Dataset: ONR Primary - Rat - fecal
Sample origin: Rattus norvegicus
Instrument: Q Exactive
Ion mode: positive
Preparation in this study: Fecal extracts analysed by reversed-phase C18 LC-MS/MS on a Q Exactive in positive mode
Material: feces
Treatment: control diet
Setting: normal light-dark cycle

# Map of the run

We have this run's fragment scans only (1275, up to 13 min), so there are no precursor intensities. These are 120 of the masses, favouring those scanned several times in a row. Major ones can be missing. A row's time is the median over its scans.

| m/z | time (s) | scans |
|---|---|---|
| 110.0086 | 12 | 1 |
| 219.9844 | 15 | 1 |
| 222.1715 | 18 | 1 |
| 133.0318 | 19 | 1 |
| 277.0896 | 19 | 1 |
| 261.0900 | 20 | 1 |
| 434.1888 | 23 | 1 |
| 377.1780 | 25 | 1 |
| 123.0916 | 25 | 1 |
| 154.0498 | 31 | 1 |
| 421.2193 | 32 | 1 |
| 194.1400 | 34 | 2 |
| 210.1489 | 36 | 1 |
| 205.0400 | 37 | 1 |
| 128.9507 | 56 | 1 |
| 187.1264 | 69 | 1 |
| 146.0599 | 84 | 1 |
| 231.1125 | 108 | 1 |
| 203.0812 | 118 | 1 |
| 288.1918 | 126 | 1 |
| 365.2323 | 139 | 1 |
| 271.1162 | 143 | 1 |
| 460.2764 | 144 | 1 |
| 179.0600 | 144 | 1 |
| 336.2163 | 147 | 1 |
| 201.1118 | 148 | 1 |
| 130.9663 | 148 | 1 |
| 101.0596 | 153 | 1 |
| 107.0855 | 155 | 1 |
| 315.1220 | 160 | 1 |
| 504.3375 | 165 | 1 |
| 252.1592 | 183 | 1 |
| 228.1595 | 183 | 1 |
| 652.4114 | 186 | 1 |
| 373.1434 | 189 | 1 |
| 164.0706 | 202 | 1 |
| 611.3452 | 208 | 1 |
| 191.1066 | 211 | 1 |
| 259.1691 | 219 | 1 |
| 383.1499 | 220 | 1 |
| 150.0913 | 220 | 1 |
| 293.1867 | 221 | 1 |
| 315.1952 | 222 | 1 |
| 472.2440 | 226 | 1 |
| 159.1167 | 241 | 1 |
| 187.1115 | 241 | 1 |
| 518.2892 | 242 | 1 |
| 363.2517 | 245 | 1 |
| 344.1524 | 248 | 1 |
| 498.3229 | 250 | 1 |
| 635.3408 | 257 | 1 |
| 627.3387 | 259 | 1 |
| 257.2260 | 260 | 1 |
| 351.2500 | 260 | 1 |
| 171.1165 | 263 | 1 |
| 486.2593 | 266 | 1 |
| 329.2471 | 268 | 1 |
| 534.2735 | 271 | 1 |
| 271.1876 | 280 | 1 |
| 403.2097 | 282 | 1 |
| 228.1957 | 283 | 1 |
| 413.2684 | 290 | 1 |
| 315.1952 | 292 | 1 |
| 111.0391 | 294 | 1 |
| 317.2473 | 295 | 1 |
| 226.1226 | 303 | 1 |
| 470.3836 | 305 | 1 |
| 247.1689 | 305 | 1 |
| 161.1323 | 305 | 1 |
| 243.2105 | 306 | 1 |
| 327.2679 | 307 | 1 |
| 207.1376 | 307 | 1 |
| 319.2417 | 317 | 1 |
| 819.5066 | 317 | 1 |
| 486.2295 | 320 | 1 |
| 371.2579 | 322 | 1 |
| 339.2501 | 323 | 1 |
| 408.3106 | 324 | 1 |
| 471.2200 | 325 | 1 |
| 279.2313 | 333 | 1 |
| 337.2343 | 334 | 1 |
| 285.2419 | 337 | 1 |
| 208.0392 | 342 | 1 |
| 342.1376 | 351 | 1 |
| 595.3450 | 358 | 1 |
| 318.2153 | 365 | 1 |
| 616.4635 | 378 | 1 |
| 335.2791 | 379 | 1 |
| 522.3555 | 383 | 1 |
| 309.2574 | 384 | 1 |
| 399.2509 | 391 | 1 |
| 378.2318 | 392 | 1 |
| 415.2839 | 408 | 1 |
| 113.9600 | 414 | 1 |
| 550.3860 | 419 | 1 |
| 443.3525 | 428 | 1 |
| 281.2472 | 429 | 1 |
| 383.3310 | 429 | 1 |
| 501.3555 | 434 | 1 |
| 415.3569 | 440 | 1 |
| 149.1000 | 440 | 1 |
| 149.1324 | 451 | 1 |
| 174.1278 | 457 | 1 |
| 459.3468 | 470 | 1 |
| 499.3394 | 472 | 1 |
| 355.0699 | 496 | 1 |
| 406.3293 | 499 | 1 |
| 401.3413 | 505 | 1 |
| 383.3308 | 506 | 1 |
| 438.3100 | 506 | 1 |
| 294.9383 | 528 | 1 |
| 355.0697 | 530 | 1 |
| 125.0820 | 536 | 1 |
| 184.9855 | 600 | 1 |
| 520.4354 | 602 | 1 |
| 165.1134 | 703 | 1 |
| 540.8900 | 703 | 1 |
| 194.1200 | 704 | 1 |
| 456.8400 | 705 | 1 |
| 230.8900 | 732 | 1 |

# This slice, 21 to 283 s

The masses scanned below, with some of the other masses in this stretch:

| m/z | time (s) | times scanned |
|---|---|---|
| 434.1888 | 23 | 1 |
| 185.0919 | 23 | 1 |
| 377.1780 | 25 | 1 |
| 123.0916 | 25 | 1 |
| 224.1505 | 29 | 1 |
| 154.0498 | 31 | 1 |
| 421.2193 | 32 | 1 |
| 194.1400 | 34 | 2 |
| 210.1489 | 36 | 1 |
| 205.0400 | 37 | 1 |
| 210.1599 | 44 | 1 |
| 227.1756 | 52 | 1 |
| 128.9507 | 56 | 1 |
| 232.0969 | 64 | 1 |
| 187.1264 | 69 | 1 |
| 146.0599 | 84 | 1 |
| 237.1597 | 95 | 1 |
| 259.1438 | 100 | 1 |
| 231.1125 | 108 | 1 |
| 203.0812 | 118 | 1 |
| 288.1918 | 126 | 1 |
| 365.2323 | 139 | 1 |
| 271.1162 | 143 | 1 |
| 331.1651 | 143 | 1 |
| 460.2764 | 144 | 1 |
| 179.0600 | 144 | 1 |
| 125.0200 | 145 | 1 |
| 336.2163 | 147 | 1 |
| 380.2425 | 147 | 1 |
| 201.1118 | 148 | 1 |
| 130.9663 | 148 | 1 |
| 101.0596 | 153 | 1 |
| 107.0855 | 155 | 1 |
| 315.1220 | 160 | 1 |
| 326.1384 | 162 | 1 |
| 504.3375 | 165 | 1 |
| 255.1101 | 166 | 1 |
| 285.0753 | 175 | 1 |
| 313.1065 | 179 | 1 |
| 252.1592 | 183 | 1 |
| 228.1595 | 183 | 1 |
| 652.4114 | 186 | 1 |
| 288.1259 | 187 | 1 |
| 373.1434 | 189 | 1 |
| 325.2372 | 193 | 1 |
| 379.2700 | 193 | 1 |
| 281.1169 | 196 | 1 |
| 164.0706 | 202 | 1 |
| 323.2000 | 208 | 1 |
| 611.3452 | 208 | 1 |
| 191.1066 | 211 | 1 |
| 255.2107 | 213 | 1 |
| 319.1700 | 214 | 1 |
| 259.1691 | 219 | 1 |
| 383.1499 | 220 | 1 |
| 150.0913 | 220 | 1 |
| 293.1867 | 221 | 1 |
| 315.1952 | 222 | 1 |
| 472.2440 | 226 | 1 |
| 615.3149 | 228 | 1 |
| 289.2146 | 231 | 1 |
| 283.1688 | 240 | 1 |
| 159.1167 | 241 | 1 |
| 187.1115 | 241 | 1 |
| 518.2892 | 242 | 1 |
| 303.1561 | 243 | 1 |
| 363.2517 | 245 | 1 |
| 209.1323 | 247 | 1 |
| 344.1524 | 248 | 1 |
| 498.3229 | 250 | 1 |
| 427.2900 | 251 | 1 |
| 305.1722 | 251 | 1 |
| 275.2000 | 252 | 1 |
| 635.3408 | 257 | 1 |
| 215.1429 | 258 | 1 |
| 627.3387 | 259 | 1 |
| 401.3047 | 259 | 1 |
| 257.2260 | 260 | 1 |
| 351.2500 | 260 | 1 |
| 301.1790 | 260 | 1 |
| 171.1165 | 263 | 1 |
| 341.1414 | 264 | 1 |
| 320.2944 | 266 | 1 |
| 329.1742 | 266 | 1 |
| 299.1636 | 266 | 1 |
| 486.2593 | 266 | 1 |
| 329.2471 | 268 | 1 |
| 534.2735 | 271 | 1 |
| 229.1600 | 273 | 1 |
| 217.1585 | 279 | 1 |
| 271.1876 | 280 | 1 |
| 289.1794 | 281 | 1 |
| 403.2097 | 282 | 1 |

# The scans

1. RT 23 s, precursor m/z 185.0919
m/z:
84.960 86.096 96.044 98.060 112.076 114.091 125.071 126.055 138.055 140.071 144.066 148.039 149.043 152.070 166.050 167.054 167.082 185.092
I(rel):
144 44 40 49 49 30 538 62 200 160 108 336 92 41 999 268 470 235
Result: Composition C8H13N2O3+; not identified further.

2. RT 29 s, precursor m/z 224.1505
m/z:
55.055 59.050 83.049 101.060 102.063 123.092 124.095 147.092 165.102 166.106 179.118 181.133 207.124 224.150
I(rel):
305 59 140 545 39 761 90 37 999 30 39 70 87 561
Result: Ion C10H18N5O+, likely [M+H]+ of C10H17N5O; structure open.
Fragment ions: m/z 224.150 precursor | m/z 207.124 C10H15N4O+ (loss of NH3) | m/z 165.102 C9H13N2O+ (loss of CH5N3) | m/z 123.092 C7H11N2+ (loss of C3H7N3O) | m/z 83.049 C5H7O+ (loss of C5H11N5) | m/z 59.050 C3H7O+ (loss of C7H11N5) | m/z 55.055 C4H7+ (loss of C6H11N5O)

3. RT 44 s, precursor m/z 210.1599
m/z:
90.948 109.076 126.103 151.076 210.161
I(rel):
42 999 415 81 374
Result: Ion C11H20N3O+, likely [M+H]+ of C11H19N3O; structure open.
Fragment ions: m/z 210.161 precursor | m/z 126.103 C6H12N3+ (loss of C5H8O) | m/z 109.076 C6H9N2+ (loss of C5H11NO)

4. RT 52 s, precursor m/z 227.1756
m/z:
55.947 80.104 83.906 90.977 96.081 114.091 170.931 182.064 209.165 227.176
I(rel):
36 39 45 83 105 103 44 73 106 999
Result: Tentative composition C12H23N2O2+.

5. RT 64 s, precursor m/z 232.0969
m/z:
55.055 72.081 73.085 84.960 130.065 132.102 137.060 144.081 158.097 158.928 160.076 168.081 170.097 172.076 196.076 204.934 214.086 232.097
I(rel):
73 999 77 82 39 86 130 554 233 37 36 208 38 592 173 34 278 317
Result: Composition C13H14NO3+; not identified further.
Fragment ions: m/z 232.097 precursor | m/z 214.086 C13H12NO2+ (loss of H2O) | m/z 196.076 C13H10NO+ (loss of 2 H2O) | m/z 172.076 C11H10NO+ (loss of C2H4O2) | m/z 168.081 C12H10N+ (loss of CH2O2 + H2O) | m/z 158.097 C11H12N+ (loss of C2H2O3) | m/z 144.081 C10H10N+ (loss of C3H4O3) | m/z 137.060 C8H9O2+ (loss of C5H5NO) | m/z 55.055 C4H7+ (loss of C9H7NO3)

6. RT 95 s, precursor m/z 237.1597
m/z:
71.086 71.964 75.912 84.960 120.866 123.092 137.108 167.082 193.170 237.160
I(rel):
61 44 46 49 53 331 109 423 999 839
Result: Ion C13H21N2O2+, likely [M+H]+ of C13H20N2O2; structure open.
Fragment ions: m/z 237.160 precursor | m/z 193.170 C12H21N2+ (loss of CO2) | m/z 167.082 C8H11N2O2+ (loss of C5H10) | m/z 137.108 C8H13N2+ (loss of C5H8O2) | m/z 123.092 C7H11N2+ (loss of C6H10O2) | m/z 71.086 C5H11+ (loss of C8H10N2O2)

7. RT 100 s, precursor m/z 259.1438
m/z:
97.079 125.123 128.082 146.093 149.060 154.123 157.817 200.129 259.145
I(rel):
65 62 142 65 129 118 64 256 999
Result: Tentative composition C15H19N2O2+. A better scan would help confirm this.

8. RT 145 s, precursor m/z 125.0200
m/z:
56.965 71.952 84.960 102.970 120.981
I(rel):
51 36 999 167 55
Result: Reads as inorganic or metal-containing ion.

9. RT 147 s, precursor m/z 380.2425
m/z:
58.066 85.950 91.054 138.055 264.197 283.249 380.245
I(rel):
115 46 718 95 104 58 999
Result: Tentative composition C21H34NO5+.
Fragment ions: m/z 380.245 precursor | m/z 264.197 C16H26NO2+ (loss of C5H8O3) | m/z 138.055 C7H8NO2+ | m/z 91.054 C7H7+ | m/z 58.066 C3H8N+

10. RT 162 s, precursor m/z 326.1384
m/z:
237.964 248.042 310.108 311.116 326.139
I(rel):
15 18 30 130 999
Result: Ion C19H20NO4+, likely [M+H]+ of C19H19NO4; structure open.
Fragment ions: m/z 326.139 precursor | m/z 311.116 C18H17NO4+• | m/z 310.108 C18H16NO4+ (loss of CH4)
Chance of each structure for C19H19NO4 [M+H]+: 3-(3,4-dimethoxyphenyl)-6,7-dimethoxyisoquinoline, COc1ccc(-c2cc3cc(OC)c(OC)cc3cn2)cc1OC, p=0.47 | 3-(2,4-dimethoxyphenyl)-6,7-dimethoxyisoquinoline, COc1ccc(-c2cc3cc(OC)c(OC)cc3cn2)c(OC)c1, p=0.04 | not listed, p=0.49

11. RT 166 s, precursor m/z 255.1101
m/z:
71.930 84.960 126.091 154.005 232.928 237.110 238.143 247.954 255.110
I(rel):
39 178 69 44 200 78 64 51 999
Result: Composition C13H16N2NaO2+; not identified further. This ion alone may not settle the call.

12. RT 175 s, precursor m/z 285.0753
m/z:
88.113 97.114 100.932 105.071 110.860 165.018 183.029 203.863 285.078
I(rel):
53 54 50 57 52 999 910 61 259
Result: Ion C16H13O5+, likely [M+H]+ of C16H12O5; structure open.
Fragment ions: m/z 285.078 precursor | m/z 183.029 C8H7O5+ (loss of C8H6) | m/z 165.018 C8H5O4+ (loss of C8H8O) | m/z 105.071 C8H9+ (loss of C8H4O5)

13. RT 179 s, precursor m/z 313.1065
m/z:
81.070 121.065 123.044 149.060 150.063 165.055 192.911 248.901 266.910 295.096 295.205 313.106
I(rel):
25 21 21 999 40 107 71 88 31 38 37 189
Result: Ion C18H17O5+, likely [M+H]+ of C18H16O5; structure open.
Fragment ions: m/z 313.106 precursor | m/z 165.055 C9H9O3+ (loss of C9H8O2) | m/z 149.060 C9H9O2+ (loss of C9H8O3)

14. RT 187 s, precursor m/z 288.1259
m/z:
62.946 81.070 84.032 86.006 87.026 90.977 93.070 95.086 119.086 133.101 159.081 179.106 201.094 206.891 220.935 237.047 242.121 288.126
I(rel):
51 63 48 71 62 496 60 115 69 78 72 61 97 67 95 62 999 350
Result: Tentative composition C13H22NO4S+.
Fragment ions: m/z 288.126 precursor | m/z 242.121 C12H20NO2S+ (loss of CH2O2) | m/z 201.094 C10H17O2S+ (loss of C3H5NO2) | m/z 179.106 C11H15O2+ (loss of C2H7NO2S) | m/z 159.081 C11H11O+ | m/z 133.101 C10H13+ (loss of C3H9NO4S) | m/z 119.086 C9H11+ (loss of C4H11NO4S) | m/z 95.086 C7H11+ (loss of C6H11NO4S) | m/z 93.070 C7H9+ (loss of C6H13NO4S) | m/z 87.026 C4H7S+ | m/z 86.006 C3H4NS+ | m/z 81.070 C6H9+

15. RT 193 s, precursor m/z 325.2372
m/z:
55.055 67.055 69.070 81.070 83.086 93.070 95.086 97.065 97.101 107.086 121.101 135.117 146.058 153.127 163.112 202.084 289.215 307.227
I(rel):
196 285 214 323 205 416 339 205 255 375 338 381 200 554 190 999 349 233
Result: Composition C19H33O4+; not identified further.
Fragment ions: m/z 307.227 C19H31O3+ (loss of H2O) | m/z 289.215 C19H29O2+ (loss of 2 H2O) | m/z 163.112 C11H15O+ (loss of C8H18O3) | m/z 153.127 C10H17O+ (loss of C9H16O3) | m/z 135.117 C10H15+ (loss of C9H18O4) | m/z 121.101 C9H13+ | m/z 107.086 C8H11+ | m/z 97.101 C7H13+ | m/z 97.065 C6H9O+ | m/z 95.086 C7H11+ | m/z 93.070 C7H9+ | m/z 83.086 C6H11+ | m/z 81.070 C6H9+ | m/z 69.070 C5H9+ | m/z 67.055 C5H7+ | m/z 55.055 C4H7+

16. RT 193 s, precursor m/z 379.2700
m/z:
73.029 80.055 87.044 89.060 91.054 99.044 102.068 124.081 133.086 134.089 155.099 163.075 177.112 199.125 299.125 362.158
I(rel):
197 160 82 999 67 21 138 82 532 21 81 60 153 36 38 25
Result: Small ions: 133.086 C6H13O3+, 91.054 C7H7+, 89.060 C4H9O2+, 87.044 C4H7O2+, 73.029 C3H5O2+. Commonly read as 133.086 (polyethylene glycol unit), 89.060 (polyethylene glycol unit), though other structures fit. Tentative formulas, best first: C19H39O7+, score 0.15. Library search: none.

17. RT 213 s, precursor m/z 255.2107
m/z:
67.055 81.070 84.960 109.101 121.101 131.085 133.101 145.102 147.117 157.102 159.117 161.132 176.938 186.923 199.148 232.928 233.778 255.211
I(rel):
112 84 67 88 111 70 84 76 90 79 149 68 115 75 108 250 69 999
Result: Composition C19H27+; not identified further. A better scan would help confirm this.
Fragment ions: m/z 255.211 precursor | m/z 199.148 C15H19+ (loss of C4H8) | m/z 161.132 C12H17+ (loss of C7H10) | m/z 159.117 C12H15+ (loss of C7H12) | m/z 157.102 C12H13+ (loss of C7H14) | m/z 147.117 C11H15+ (loss of C8H12) | m/z 145.102 C11H13+ (loss of C8H14) | m/z 133.101 C10H13+ (loss of C9H14) | m/z 131.085 C10H11+ (loss of C9H16) | m/z 121.101 C9H13+ (loss of C10H14) | m/z 109.101 C8H13+ (loss of C11H14) | m/z 81.070 C6H9+ (loss of C13H18) | m/z 67.055 C5H7+ (loss of C14H20)

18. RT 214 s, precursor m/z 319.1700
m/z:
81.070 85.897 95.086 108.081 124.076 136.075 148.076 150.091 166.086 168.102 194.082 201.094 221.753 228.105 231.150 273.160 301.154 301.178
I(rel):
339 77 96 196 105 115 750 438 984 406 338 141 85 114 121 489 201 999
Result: Small ions: 168.102 C9H14NO2+, 124.076 C7H10NO+, 108.081 C7H10N+, 95.086 C7H11+, 81.070 C6H9+. No formula scored well. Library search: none.

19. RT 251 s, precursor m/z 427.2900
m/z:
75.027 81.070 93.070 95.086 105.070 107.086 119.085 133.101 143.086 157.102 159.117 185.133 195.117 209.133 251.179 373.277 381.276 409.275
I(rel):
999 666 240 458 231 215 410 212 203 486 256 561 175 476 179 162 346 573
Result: Small ions: 159.117 C12H15+, 143.086 C11H11+, 133.101 C10H13+, 119.085 C9H11+, 107.086 C8H11+, 105.070 C8H9+, 95.086 C7H11+, 93.070 C7H9+, 81.070 C6H9+. No formula scored well. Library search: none.

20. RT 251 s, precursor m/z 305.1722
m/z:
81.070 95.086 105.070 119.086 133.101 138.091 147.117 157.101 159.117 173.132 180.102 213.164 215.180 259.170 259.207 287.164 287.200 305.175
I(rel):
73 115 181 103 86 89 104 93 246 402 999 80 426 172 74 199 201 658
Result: Tentative composition C18H25O4+.
Fragment ions: m/z 305.175 precursor | m/z 287.164 C18H23O3+ (loss of H2O) | m/z 259.170 C17H23O2+ (loss of CH2O2) | m/z 215.180 C16H23+ (loss of C2H2O4) | m/z 213.164 C16H21+ (loss of C2H4O4) | m/z 173.132 C13H17+ (loss of C5H8O4) | m/z 159.117 C12H15+ (loss of C6H10O4) | m/z 157.101 C12H13+ (loss of C6H12O4) | m/z 147.117 C11H15+ (loss of C7H10O4) | m/z 133.101 C10H13+ (loss of C8H12O4) | m/z 119.086 C9H11+ (loss of C9H14O4) | m/z 105.070 C8H9+ | m/z 95.086 C7H11+ | m/z 81.070 C6H9+

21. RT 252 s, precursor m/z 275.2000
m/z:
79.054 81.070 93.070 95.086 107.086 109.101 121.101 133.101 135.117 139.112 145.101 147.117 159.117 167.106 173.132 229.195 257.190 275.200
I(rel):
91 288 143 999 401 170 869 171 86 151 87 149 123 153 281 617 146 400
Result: Level 3: related to the [M+H]+ ion of 7-ethenyl-1,4a,7-trimethyl-3,4,4b,5,6,9,10,10a-octahydro-2H-phenanthrene-1-carboxylic acid, C=CC1(C)C=C2CCC3C(C)(C(=O)O)CCCC3(C)C2CC1, with -C2H4 (-28.0313 Da). Formula C18H26O2, [M+H]+. The scaffold is a hypothesis.
Fragment ions: m/z 275.200 precursor | m/z 257.190 C18H25O+ (loss of H2O) | m/z 229.195 C17H25+ (loss of CH2O2) | m/z 173.132 C13H17+ (loss of C5H10O2) | m/z 167.106 C10H15O2+ (loss of C8H12) | m/z 159.117 C12H15+ (loss of C6H12O2) | m/z 147.117 C11H15+ (loss of C7H12O2) | m/z 145.101 C11H13+ (loss of C7H14O2) | m/z 139.112 C9H15O+ (loss of C9H12O) | m/z 135.117 C10H15+ (loss of C8H12O2) | m/z 133.101 C10H13+ (loss of C8H14O2) | m/z 121.101 C9H13+ (loss of C9H14O2) | m/z 109.101 C8H13+ (loss of C10H14O2) | m/z 107.086 C8H11+ (loss of C10H16O2) | m/z 95.086 C7H11+ (loss of C11H16O2) | m/z 93.070 C7H9+ (loss of C11H18O2) | m/z 81.070 C6H9+ (loss of C12H18O2) | m/z 79.054 C6H7+ (loss of C12H20O2)

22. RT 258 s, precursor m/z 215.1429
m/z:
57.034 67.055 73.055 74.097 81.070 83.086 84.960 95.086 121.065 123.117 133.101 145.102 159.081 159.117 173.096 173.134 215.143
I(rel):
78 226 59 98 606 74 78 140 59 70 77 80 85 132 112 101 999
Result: Composition C15H19O+; not identified further.
Fragment ions: m/z 215.143 precursor | m/z 173.096 C12H13O+ (loss of C3H6) | m/z 159.117 C12H15+ (loss of C3H4O) | m/z 159.081 C11H11O+ (loss of C4H8) | m/z 145.102 C11H13+ (loss of C4H6O) | m/z 133.101 C10H13+ (loss of C5H6O) | m/z 123.117 C9H15+ (loss of C6H4O) | m/z 121.065 C8H9O+ (loss of C7H10) | m/z 95.086 C7H11+ (loss of C8H8O) | m/z 83.086 C6H11+ (loss of C9H8O) | m/z 81.070 C6H9+ (loss of C9H10O) | m/z 67.055 C5H7+ (loss of C10H12O) | m/z 57.034 C3H5O+ (loss of C12H14)

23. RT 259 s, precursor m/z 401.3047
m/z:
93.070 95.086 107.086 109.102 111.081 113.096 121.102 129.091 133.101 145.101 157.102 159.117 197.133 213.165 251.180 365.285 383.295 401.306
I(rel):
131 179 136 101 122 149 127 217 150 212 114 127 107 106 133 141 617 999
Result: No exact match. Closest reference: Deoxycholic acid, CC(CCC(=O)O)C1CCC2C3CCC4CC(O)CCC4(C)C3CC(O)C12C ([M+H-H2O]+ 375.2894), shifted by +26.0157 (+C2H2). That gives C26H41O3+. The formula is firmer than the structure.
Fragment ions: m/z 401.306 precursor | m/z 383.295 C26H39O2+ (loss of H2O) | m/z 365.285 C26H37O+ (loss of 2 H2O) | m/z 197.133 C15H17+ | m/z 159.117 C12H15+ | m/z 157.102 C12H13+ | m/z 145.101 C11H13+ | m/z 133.101 C10H13+ | m/z 121.102 C9H13+ | m/z 111.081 C7H11O+ | m/z 109.102 C8H13+ | m/z 107.086 C8H11+ | m/z 95.086 C7H11+ | m/z 93.070 C7H9+

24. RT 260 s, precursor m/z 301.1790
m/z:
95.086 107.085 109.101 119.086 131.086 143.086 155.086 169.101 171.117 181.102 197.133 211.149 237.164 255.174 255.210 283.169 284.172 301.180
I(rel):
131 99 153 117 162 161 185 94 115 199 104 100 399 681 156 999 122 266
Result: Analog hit: 9-hydroxy-7-(2-hydroxypropan-2-yl)-1,4a-dimethyl-2,3,4,9,10,10a-hexahydrophenanthrene-1-carboxylic acid | CC(C)(O)c1ccc2c(c1)C(O)CC1C(C)(C(=O)O)CCCC21C | [M+H-H2O]+ | delta -14.0157 | -CH2. Ion formula C19H25O3+. The link is tentative.
Fragment ions: m/z 301.180 precursor | m/z 283.169 C19H23O2+ (loss of H2O) | m/z 255.174 C18H23O+ (loss of CH2O2) | m/z 237.164 C18H21+ (loss of CH2O2 + H2O) | m/z 211.149 C16H19+ (loss of C3H6O3) | m/z 197.133 C15H17+ (loss of C4H8O3) | m/z 181.102 C14H13+ (loss of C5H12O3) | m/z 171.117 C13H15+ (loss of C6H10O3) | m/z 169.101 C13H13+ (loss of C6H12O3) | m/z 155.086 C12H11+ (loss of C7H14O3) | m/z 143.086 C11H11+ (loss of C8H14O3) | m/z 131.086 C10H11+ (loss of C9H14O3) | m/z 95.086 C7H11+

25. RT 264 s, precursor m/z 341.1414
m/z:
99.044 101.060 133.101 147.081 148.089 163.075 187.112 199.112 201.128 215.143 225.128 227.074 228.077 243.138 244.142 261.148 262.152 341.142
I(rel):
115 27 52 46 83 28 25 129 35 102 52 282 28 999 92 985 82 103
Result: Composition C17H25O5S+; not identified further. This ion alone may not settle the call.
Fragment ions: m/z 341.142 precursor | m/z 261.148 C16H21O3+ (loss of CH4O2S) | m/z 243.138 C16H19O2+ | m/z 227.074 C11H15O3S+ (loss of C6H10O2) | m/z 225.128 C16H17O+ | m/z 215.143 C15H19O+ (loss of C2H6O4S) | m/z 199.112 C14H15O+ | m/z 147.081 C10H11O+ (loss of C7H14O4S) | m/z 133.101 C10H13+ | m/z 99.044 C5H7O2+

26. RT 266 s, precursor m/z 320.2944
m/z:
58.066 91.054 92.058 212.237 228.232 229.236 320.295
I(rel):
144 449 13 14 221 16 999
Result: Ion C21H38NO+, likely [M]+ of C21H38NO; structure open. Likely class: Benzene and substituted derivatives.
Fragment ions: m/z 320.295 precursor | m/z 228.232 C14H30NO+ (loss of C7H8) | m/z 91.054 C7H7+ | m/z 58.066 C3H8N+
Chance of each structure for C21H38NO [M]+: benzyl-(12-hydroxydodecyl)-dimethylazanium, C[N+](C)(CCCCCCCCCCCCO)Cc1ccccc1, p=0.48 | benzyl-(2-hydroxydodecyl)-dimethylazanium, CCCCCCCCCCC(O)C[N+](C)(C)Cc1ccccc1, p=0.12 | benzyl-(11-hydroxydodecyl)-dimethylazanium, CC(O)CCCCCCCCCC[N+](C)(C)Cc1ccccc1, p=0.10 | not listed, p=0.30

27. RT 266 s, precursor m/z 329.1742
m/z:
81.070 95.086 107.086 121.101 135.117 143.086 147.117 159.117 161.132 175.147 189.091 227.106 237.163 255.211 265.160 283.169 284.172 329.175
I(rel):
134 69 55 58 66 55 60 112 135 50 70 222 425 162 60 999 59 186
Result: Composition C20H25O4+; not identified further.
Fragment ions: m/z 329.175 precursor | m/z 283.169 C19H23O2+ (loss of CH2O2) | m/z 265.160 C19H21O+ (loss of CH2O2 + H2O) | m/z 237.163 C18H21+ (loss of C2H4O4) | m/z 227.106 C15H15O2+ (loss of C5H10O2) | m/z 189.091 C12H13O2+ (loss of C8H12O2) | m/z 175.147 C13H19+ (loss of C7H6O4) | m/z 161.132 C12H17+ (loss of C8H8O4) | m/z 159.117 C12H15+ (loss of C8H10O4) | m/z 147.117 C11H15+ (loss of C9H10O4) | m/z 143.086 C11H11+ (loss of C9H14O4) | m/z 135.117 C10H15+ (loss of C10H10O4) | m/z 121.101 C9H13+ | m/z 107.086 C8H11+ | m/z 95.086 C7H11+ | m/z 81.070 C6H9+

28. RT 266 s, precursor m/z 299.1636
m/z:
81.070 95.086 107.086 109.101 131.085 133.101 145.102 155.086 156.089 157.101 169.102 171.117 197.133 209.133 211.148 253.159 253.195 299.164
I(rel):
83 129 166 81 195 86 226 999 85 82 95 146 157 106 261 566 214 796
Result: Composition C19H23O3+; not identified further.
Fragment ions: m/z 299.164 precursor | m/z 253.159 C18H21O+ (loss of CH2O2) | m/z 211.148 C16H19+ (loss of C3H4O3) | m/z 209.133 C16H17+ (loss of C3H6O3) | m/z 197.133 C15H17+ (loss of C4H6O3) | m/z 171.117 C13H15+ (loss of C6H8O3) | m/z 169.102 C13H13+ (loss of C6H10O3) | m/z 157.101 C12H13+ (loss of C7H10O3) | m/z 155.086 C12H11+ (loss of C7H12O3) | m/z 145.102 C11H13+ (loss of C8H10O3) | m/z 133.101 C10H13+ (loss of C9H10O3) | m/z 131.085 C10H11+ (loss of C9H12O3) | m/z 109.101 C8H13+ (loss of C11H10O3) | m/z 107.086 C8H11+ (loss of C11H12O3) | m/z 95.086 C7H11+ | m/z 81.070 C6H9+

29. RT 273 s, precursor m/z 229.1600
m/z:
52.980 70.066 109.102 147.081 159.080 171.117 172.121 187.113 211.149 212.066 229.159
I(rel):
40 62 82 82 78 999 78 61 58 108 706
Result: Small ions: 171.117 C13H15+, 109.102 C8H13+. No formula scored well. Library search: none.

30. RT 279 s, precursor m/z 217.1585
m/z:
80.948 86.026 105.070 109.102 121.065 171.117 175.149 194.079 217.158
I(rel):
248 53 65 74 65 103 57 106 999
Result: Tentative composition C15H21O+.

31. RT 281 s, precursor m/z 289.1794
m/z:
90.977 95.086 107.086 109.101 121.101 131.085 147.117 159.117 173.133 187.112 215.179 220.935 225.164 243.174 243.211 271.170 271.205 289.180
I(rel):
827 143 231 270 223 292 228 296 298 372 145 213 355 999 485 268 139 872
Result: Ion C18H25O3+, likely [M+H]+ of C18H24O3; structure open.
Fragment ions: m/z 289.180 precursor | m/z 271.170 C18H23O2+ (loss of H2O) | m/z 243.174 C17H23O+ (loss of CH2O2) | m/z 225.164 C17H21+ (loss of CH2O2 + H2O) | m/z 215.179 C16H23+ (loss of C2H2O3) | m/z 187.112 C13H15O+ (loss of C5H10O2) | m/z 173.133 C13H17+ (loss of C5H8O3) | m/z 159.117 C12H15+ (loss of C6H10O3) | m/z 147.117 C11H15+ (loss of C7H10O3) | m/z 131.085 C10H11+ (loss of C8H14O3) | m/z 121.101 C9H13+ (loss of C9H12O3) | m/z 109.101 C8H13+ (loss of C10H12O3) | m/z 107.086 C8H11+ (loss of C10H14O3) | m/z 95.086 C7H11+ (loss of C11H14O3)

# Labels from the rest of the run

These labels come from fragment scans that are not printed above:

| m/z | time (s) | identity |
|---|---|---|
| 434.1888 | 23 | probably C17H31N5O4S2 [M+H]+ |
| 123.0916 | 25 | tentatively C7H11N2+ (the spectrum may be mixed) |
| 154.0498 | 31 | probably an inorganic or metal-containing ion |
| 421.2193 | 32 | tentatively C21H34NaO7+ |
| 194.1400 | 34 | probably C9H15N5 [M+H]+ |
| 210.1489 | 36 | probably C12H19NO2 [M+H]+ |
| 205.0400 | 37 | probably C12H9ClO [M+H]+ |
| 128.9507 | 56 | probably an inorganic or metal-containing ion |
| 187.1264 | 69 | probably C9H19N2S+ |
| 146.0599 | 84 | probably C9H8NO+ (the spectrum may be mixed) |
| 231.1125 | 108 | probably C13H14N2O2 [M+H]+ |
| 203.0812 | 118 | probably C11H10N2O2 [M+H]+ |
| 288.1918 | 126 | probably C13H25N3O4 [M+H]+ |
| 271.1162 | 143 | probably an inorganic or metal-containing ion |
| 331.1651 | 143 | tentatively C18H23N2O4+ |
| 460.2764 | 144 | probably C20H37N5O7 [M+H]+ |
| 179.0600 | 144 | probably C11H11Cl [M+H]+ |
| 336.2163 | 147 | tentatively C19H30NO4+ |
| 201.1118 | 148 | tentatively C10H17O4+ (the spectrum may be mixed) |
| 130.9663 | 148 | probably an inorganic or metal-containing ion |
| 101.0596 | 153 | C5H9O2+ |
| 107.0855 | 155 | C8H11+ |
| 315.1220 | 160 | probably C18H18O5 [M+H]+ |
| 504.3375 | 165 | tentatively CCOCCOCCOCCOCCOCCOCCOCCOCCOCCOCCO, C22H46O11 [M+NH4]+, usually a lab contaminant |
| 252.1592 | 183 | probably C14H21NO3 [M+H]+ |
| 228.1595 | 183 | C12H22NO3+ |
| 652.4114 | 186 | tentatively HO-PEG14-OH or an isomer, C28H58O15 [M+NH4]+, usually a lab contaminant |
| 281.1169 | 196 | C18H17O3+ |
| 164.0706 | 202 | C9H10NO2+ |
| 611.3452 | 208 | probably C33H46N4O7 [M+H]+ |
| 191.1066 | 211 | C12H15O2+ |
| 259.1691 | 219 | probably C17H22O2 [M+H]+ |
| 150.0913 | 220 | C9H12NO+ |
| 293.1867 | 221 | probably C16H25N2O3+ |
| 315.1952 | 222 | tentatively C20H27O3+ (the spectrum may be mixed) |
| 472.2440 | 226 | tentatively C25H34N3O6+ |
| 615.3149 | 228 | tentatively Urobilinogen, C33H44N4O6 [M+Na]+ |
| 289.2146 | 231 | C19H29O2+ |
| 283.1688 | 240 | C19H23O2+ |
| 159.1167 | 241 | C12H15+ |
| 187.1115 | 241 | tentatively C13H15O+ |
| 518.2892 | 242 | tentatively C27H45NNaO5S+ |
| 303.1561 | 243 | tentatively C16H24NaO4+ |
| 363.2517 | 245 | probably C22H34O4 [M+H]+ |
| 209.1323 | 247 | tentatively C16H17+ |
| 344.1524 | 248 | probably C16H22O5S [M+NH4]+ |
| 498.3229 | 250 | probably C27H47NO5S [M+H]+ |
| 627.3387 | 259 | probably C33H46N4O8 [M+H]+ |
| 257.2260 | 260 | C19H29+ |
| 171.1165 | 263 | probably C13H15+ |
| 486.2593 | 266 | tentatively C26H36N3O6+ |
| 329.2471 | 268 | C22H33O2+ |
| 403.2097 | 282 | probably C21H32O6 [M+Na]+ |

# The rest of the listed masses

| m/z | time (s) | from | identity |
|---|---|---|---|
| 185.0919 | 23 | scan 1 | probably C8H13N2O3+ |
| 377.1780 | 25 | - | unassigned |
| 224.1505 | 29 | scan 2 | probably C10H17N5O [M+H]+ |
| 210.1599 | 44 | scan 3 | probably C11H19N3O [M+H]+ |
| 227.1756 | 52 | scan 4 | tentatively C12H23N2O2+ |
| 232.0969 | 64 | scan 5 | C13H14NO3+ |
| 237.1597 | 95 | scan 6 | probably C13H20N2O2 [M+H]+ |
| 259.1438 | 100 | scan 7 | tentatively C15H19N2O2+ |
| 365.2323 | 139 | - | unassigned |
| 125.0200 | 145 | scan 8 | probably an inorganic or metal-containing ion |
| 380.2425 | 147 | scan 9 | tentatively C21H34NO5+ |
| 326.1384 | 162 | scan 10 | probably C19H19NO4 [M+H]+ |
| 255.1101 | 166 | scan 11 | probably C13H16N2NaO2+ |
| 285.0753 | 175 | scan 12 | probably C16H12O5 [M+H]+ |
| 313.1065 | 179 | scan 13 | probably C18H16O5 [M+H]+ |
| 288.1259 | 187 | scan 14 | tentatively C13H22NO4S+ |
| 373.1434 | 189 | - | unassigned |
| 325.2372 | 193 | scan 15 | C19H33O4+ |
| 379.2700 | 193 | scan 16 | unassigned |
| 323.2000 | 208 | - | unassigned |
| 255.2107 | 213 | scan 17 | probably C19H27+ |
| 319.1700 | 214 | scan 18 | unassigned |
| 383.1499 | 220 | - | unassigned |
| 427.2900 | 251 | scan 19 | unassigned |
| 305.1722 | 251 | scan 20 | tentatively C18H25O4+ |
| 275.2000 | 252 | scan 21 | probably C18H26O2 [M+H]+ |
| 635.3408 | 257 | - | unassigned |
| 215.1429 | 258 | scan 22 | C15H19O+ |
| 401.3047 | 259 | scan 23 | C26H41O3+ |
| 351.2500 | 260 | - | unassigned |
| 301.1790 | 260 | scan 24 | C19H25O3+ |
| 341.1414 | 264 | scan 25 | probably C17H25O5S+ |
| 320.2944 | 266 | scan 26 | probably C21H38NO [M]+ |
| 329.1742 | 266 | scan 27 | C20H25O4+ |
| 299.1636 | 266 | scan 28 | C19H23O3+ |
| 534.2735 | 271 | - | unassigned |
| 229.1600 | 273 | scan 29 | unassigned |
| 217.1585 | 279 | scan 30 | tentatively C15H21O+ |
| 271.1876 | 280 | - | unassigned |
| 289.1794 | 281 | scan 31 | probably C18H24O3 [M+H]+ |